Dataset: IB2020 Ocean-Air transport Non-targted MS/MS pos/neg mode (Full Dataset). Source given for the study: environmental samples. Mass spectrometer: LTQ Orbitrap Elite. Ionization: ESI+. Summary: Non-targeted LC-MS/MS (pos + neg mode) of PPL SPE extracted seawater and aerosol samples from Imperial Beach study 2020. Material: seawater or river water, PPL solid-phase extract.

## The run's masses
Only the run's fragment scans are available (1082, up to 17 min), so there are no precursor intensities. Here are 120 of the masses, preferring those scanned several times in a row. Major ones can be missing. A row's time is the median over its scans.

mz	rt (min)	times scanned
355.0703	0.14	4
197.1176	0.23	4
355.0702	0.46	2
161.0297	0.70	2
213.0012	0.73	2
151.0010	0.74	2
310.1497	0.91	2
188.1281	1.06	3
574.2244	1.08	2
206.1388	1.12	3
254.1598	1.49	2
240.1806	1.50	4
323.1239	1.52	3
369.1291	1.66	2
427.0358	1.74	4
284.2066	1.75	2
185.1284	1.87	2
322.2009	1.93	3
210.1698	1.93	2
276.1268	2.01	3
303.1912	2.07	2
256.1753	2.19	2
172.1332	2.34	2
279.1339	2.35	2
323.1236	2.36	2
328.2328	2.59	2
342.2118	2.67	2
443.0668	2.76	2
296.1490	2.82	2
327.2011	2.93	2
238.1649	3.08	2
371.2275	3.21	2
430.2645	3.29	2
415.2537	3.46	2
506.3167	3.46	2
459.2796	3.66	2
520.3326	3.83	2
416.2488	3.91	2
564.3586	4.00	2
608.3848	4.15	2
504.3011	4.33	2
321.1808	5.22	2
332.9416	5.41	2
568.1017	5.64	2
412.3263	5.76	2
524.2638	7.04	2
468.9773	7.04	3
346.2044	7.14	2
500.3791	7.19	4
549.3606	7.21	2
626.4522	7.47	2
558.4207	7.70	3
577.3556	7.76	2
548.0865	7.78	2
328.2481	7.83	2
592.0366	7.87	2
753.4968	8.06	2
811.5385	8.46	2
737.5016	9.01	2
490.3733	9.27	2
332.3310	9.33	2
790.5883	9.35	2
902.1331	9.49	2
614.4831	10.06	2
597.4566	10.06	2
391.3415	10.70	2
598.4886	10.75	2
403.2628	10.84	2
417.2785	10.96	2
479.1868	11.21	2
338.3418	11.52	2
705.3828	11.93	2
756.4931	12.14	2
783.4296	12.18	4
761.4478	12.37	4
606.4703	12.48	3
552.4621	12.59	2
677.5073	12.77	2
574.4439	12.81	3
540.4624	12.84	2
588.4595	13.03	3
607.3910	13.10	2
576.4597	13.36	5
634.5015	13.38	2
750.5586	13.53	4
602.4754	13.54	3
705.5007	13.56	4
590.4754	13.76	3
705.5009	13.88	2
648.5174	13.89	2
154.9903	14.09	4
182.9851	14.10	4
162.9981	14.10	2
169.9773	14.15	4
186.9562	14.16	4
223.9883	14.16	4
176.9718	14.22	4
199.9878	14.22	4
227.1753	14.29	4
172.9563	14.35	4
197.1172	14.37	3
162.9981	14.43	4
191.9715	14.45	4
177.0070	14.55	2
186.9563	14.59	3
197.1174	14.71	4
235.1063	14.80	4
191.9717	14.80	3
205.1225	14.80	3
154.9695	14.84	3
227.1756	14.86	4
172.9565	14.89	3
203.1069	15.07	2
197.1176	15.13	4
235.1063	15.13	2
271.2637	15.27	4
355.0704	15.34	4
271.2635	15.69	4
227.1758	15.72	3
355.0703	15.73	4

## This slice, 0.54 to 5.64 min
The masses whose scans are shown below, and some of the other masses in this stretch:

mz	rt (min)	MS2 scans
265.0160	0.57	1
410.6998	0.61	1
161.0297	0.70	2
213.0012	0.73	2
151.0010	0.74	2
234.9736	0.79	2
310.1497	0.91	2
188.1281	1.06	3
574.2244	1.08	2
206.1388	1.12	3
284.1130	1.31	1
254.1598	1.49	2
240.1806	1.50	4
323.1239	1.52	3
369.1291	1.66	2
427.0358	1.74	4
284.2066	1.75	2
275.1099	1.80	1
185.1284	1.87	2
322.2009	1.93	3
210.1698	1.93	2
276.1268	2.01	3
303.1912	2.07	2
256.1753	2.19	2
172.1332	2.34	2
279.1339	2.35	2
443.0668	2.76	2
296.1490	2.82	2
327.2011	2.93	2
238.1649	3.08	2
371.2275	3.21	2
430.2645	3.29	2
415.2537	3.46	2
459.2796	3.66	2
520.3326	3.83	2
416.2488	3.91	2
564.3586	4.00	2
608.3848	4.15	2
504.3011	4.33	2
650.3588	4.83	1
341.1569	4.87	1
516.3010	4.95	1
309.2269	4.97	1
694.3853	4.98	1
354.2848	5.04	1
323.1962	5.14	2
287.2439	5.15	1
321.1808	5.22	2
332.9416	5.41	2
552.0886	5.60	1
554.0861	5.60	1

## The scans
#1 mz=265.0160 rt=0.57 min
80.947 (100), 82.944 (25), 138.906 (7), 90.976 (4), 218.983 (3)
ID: Reads as inorganic or metal-containing ion. This scan alone may not settle the call.

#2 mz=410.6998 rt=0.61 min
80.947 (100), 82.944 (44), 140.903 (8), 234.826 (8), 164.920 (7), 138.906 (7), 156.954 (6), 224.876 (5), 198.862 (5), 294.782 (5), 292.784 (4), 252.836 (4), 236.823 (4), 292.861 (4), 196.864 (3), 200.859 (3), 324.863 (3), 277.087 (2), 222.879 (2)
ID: Reads as inorganic or metal-containing ion.

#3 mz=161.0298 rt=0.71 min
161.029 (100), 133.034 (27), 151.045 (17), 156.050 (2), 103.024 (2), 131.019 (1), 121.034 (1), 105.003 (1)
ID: Likely magnesium adduct ion: MgC4H9O5+. This scan alone may not settle the call.

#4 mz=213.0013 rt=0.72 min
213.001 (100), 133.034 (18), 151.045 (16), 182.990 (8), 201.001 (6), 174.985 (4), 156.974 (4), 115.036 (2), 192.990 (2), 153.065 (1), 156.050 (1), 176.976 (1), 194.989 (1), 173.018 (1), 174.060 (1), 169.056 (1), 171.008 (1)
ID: Mass differences fit CH2O to 182.990, HPO3 to 133.034.

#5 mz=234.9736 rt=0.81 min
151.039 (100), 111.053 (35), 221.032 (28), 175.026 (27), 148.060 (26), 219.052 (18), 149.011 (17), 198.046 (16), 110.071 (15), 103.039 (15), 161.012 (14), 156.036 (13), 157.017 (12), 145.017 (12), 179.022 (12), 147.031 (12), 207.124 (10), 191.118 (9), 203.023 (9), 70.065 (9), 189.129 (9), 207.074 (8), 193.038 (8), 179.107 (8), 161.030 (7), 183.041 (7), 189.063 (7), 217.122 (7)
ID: Unknown.

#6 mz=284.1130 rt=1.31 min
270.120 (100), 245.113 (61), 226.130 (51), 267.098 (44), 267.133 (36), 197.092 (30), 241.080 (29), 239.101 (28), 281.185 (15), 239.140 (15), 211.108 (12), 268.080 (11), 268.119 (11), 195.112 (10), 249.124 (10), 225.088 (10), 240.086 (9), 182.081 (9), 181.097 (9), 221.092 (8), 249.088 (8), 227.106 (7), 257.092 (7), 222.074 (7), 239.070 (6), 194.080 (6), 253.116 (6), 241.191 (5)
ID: Ion formula probably C13H18NO6+. This scan alone may not settle the call. Much of the strong signal is not assigned to this ion.

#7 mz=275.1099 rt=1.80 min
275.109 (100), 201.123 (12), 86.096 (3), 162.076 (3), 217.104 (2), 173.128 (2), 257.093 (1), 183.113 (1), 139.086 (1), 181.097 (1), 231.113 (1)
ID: Low-mass fragments fit 139.086 C7H11N2O+, 86.096 C5H12N+.

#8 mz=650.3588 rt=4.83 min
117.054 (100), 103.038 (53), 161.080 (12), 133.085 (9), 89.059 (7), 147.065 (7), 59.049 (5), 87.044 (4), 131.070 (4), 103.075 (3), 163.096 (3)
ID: [M+NH4]+ of C27H52O16, probably COC(=O)COCCOCCOCCOCCOCCOCCOCCOCCOCCOCCOCCOCC(=O)O. Class: Carboxylic acids and derivatives.
Candidates for C27H52O16 [M+NH4]+, with the chance of each: COC(=O)COCCOCCOCCOCCOCCOCCOCCOCCOCCOCCOCCOCC(=O)O, p=71%; none of these, p=29%
Peaks: 59.049 C3H7O+; 87.044 C4H7O2+; 89.059 C4H9O2+; 103.038 C4H7O3+; 117.054 C5H9O3+; 131.070 C6H11O3+; 133.085 C6H13O3+; 147.065 C6H11O4+; 161.080 C7H13O4+

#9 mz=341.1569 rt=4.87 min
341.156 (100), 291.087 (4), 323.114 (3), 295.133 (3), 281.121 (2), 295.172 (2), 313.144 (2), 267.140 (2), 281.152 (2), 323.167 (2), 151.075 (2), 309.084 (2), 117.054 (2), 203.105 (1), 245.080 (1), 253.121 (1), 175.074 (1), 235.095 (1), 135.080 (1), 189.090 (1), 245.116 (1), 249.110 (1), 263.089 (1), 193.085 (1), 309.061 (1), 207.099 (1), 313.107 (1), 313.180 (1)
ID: Ion formula probably C15H26NaO7+. This ion alone may not settle the call.

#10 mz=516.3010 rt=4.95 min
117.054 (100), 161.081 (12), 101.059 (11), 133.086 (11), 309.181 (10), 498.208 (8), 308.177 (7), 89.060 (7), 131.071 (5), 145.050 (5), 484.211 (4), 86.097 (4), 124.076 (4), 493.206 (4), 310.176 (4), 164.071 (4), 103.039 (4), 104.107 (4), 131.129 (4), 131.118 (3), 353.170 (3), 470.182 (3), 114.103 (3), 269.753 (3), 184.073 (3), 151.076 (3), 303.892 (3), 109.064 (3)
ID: Ion C22H46NO12+, likely [M+NH4]+ of C22H42O12; structure open. This scan alone may not settle the call.
Candidates for C22H42O12 [M+NH4]+, with the chance of each: CCOC(=O)CCOCCOCCOCCOCCOCCOCCOCCOCC(=O)OC, p=42%; none of these, p=58%
Peaks: 89.060 C4H9O2+; 101.059 C5H9O2+; 117.054 C5H9O3+; 131.071 C6H11O3+; 133.086 C6H13O3+; 161.081 C7H13O4+

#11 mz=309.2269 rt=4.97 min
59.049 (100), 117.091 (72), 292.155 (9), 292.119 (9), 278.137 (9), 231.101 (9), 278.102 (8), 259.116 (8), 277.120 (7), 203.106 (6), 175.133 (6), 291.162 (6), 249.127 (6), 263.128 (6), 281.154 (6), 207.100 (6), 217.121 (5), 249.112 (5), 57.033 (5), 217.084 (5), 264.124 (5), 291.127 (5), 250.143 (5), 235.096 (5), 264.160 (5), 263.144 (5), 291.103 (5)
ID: Likely PPG (5), CC(O)COC(C)COC(C)COC(C)COC(C)CO or a close isomer (C15H32O6, [M+H]+). This scan alone may not settle the call.
Candidates for C15H32O6 [M+H]+, with the chance of each: PPG (5), CC(O)COC(C)COC(C)COC(C)COC(C)CO, p=43%; CC(O)COC(C)COCC(C)OCC(C)OCC(C)O, p=8%; CC(O)COCC(C)OC(C)COCC(C)OC(C)CO, p=3%; none of these, p=46%
Peaks: 57.033 C3H5O+; 59.049 C3H7O+; 117.091 C6H13O2+; 175.133 C9H19O3+

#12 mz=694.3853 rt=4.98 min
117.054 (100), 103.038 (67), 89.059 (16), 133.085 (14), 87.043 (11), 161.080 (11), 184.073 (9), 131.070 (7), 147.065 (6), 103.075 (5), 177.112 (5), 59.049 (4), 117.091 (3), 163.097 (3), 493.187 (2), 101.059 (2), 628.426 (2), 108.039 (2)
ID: [M+NH4]+ of C29H56O17; best candidate, uncertain: COC(=O)COCCOCCOCCOCCOCCOCCOCCOCCOCCOCCOCCOCCOCC(=O)O. Class: Carboxylic acids and derivatives.
Candidates for C29H56O17 [M+NH4]+, with the chance of each: COC(=O)COCCOCCOCCOCCOCCOCCOCCOCCOCCOCCOCCOCCOCC(=O)O, p=61%; none of these, p=39%
Peaks: 59.049 C3H7O+; 87.043 C4H7O2+; 89.059 C4H9O2+; 103.038 C4H7O3+; 103.075 C5H11O2+; 117.054 C5H9O3+; 131.070 C6H11O3+; 133.085 C6H13O3+; 147.065 C6H11O4+; 161.080 C7H13O4+; 177.112 C8H17O4+

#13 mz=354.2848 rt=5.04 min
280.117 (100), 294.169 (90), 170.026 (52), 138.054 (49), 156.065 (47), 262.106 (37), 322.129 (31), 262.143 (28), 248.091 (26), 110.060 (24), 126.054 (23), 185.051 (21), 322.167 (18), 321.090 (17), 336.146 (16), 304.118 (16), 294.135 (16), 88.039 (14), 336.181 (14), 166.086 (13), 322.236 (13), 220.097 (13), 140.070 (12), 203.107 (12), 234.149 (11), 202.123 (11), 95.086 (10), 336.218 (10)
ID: Ion formula C17H40NO6+; adduct and structure open. This scan alone may not settle the call.

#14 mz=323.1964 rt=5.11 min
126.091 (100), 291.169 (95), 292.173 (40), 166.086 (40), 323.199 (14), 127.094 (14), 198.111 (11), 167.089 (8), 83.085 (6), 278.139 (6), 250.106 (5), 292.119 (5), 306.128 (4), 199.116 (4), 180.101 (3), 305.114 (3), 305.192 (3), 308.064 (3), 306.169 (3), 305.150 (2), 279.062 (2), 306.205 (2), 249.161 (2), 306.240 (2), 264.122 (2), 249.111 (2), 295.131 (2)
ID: Ion C17H27N2O4+, likely [M+H]+ of C17H26N2O4; structure open.
Peaks: 83.085 C6H11+; 126.091 C7H12NO+; 166.086 C9H12NO2+; 198.111 C10H16NO3+; 250.106 C13H16NO4+ (C4H11N lost); 291.169 C16H23N2O3+ (CH4O lost); 323.199 C17H27N2O4+ (precursor)

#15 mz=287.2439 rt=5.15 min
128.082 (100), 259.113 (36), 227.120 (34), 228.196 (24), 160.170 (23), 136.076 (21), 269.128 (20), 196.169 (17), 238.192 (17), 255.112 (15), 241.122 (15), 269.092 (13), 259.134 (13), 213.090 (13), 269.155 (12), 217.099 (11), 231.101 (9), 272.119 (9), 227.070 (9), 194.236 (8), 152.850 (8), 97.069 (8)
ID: Ion formula C14H31N4O2+; adduct and structure open. This scan alone may not settle the call.

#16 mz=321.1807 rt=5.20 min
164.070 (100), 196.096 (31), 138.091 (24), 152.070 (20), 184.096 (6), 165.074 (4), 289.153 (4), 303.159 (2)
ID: Ion formula C17H25N2O4+; adduct and structure open. This scan alone may not settle the call.
Peaks: 138.091 C8H12NO+; 152.070 C8H10NO2+; 164.070 C9H10NO2+; 184.096 C9H14NO3+; 196.096 C10H14NO3+

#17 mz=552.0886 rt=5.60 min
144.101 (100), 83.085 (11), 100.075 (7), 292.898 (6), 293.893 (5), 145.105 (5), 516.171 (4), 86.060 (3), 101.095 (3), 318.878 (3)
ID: Low-mass fragments fit 144.101 C7H14NO2+, 100.075 C5H10NO+, 83.085 C6H11+.

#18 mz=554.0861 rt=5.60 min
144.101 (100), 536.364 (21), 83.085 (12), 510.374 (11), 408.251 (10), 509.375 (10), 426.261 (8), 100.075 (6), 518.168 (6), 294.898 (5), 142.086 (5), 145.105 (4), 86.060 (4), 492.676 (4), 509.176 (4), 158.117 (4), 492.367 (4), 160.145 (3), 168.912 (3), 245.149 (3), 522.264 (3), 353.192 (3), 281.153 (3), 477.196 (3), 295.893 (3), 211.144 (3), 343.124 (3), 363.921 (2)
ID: Low-mass fragments fit 144.101 C7H14NO2+, 100.075 C5H10NO+, 83.085 C6H11+.

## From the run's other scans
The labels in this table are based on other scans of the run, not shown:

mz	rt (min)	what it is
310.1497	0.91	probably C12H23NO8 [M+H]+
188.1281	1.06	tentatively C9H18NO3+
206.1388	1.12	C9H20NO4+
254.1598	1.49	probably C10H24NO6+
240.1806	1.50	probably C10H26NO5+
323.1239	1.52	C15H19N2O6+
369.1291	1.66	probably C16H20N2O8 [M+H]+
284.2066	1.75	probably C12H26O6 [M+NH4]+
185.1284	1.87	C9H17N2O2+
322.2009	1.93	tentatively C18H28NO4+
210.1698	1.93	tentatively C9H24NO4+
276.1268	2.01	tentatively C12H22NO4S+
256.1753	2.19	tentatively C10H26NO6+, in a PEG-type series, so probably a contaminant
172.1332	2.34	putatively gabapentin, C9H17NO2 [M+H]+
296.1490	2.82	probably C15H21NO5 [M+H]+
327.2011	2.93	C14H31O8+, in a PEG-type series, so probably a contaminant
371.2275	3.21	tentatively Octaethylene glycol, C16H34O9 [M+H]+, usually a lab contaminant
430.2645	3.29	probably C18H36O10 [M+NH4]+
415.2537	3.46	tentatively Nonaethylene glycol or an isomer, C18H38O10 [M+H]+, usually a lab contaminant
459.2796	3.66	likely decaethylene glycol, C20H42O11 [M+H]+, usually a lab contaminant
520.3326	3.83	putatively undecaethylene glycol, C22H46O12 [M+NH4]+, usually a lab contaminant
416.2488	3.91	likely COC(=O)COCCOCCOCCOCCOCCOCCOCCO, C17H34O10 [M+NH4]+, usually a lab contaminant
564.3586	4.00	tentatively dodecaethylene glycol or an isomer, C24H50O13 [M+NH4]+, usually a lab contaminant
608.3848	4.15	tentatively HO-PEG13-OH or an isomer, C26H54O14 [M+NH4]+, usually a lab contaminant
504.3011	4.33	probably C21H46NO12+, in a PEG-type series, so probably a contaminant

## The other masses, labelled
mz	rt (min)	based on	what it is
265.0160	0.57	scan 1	probably an inorganic or metal-containing ion
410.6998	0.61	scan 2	probably an inorganic or metal-containing ion
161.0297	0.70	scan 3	probably a magnesium adduct ion
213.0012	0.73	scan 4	unlabelled
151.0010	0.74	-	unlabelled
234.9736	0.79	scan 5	unlabelled
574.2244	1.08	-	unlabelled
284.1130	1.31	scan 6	tentatively C13H18NO6+ (the spectrum may be mixed)
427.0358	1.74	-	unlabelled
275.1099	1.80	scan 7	unlabelled
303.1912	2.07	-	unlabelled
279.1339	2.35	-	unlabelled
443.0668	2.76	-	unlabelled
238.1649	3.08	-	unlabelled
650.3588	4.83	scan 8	likely COC(=O)COCCOCCOCCOCCOCCOCCOCCOCCOCCOCCOCCOCC(=O)O, C27H52O16 [M+NH4]+, usually a lab contaminant
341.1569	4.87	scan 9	tentatively C15H26NaO7+
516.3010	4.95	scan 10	probably C22H42O12 [M+NH4]+
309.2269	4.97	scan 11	likely PPG (5) or an isomer, C15H32O6 [M+H]+, usually a lab contaminant
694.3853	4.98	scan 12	tentatively COC(=O)COCCOCCOCCOCCOCCOCCOCCOCCOCCOCCOCCOCCOCC(=O)O, C29H56O17 [M+NH4]+, usually a lab contaminant
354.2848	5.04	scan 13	probably C17H40NO6+
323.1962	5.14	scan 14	probably C17H26N2O4 [M+H]+
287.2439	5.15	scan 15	probably C14H31N4O2+
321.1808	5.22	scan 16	probably C17H25N2O4+
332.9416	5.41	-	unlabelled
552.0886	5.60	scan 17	unlabelled
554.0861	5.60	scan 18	unlabelled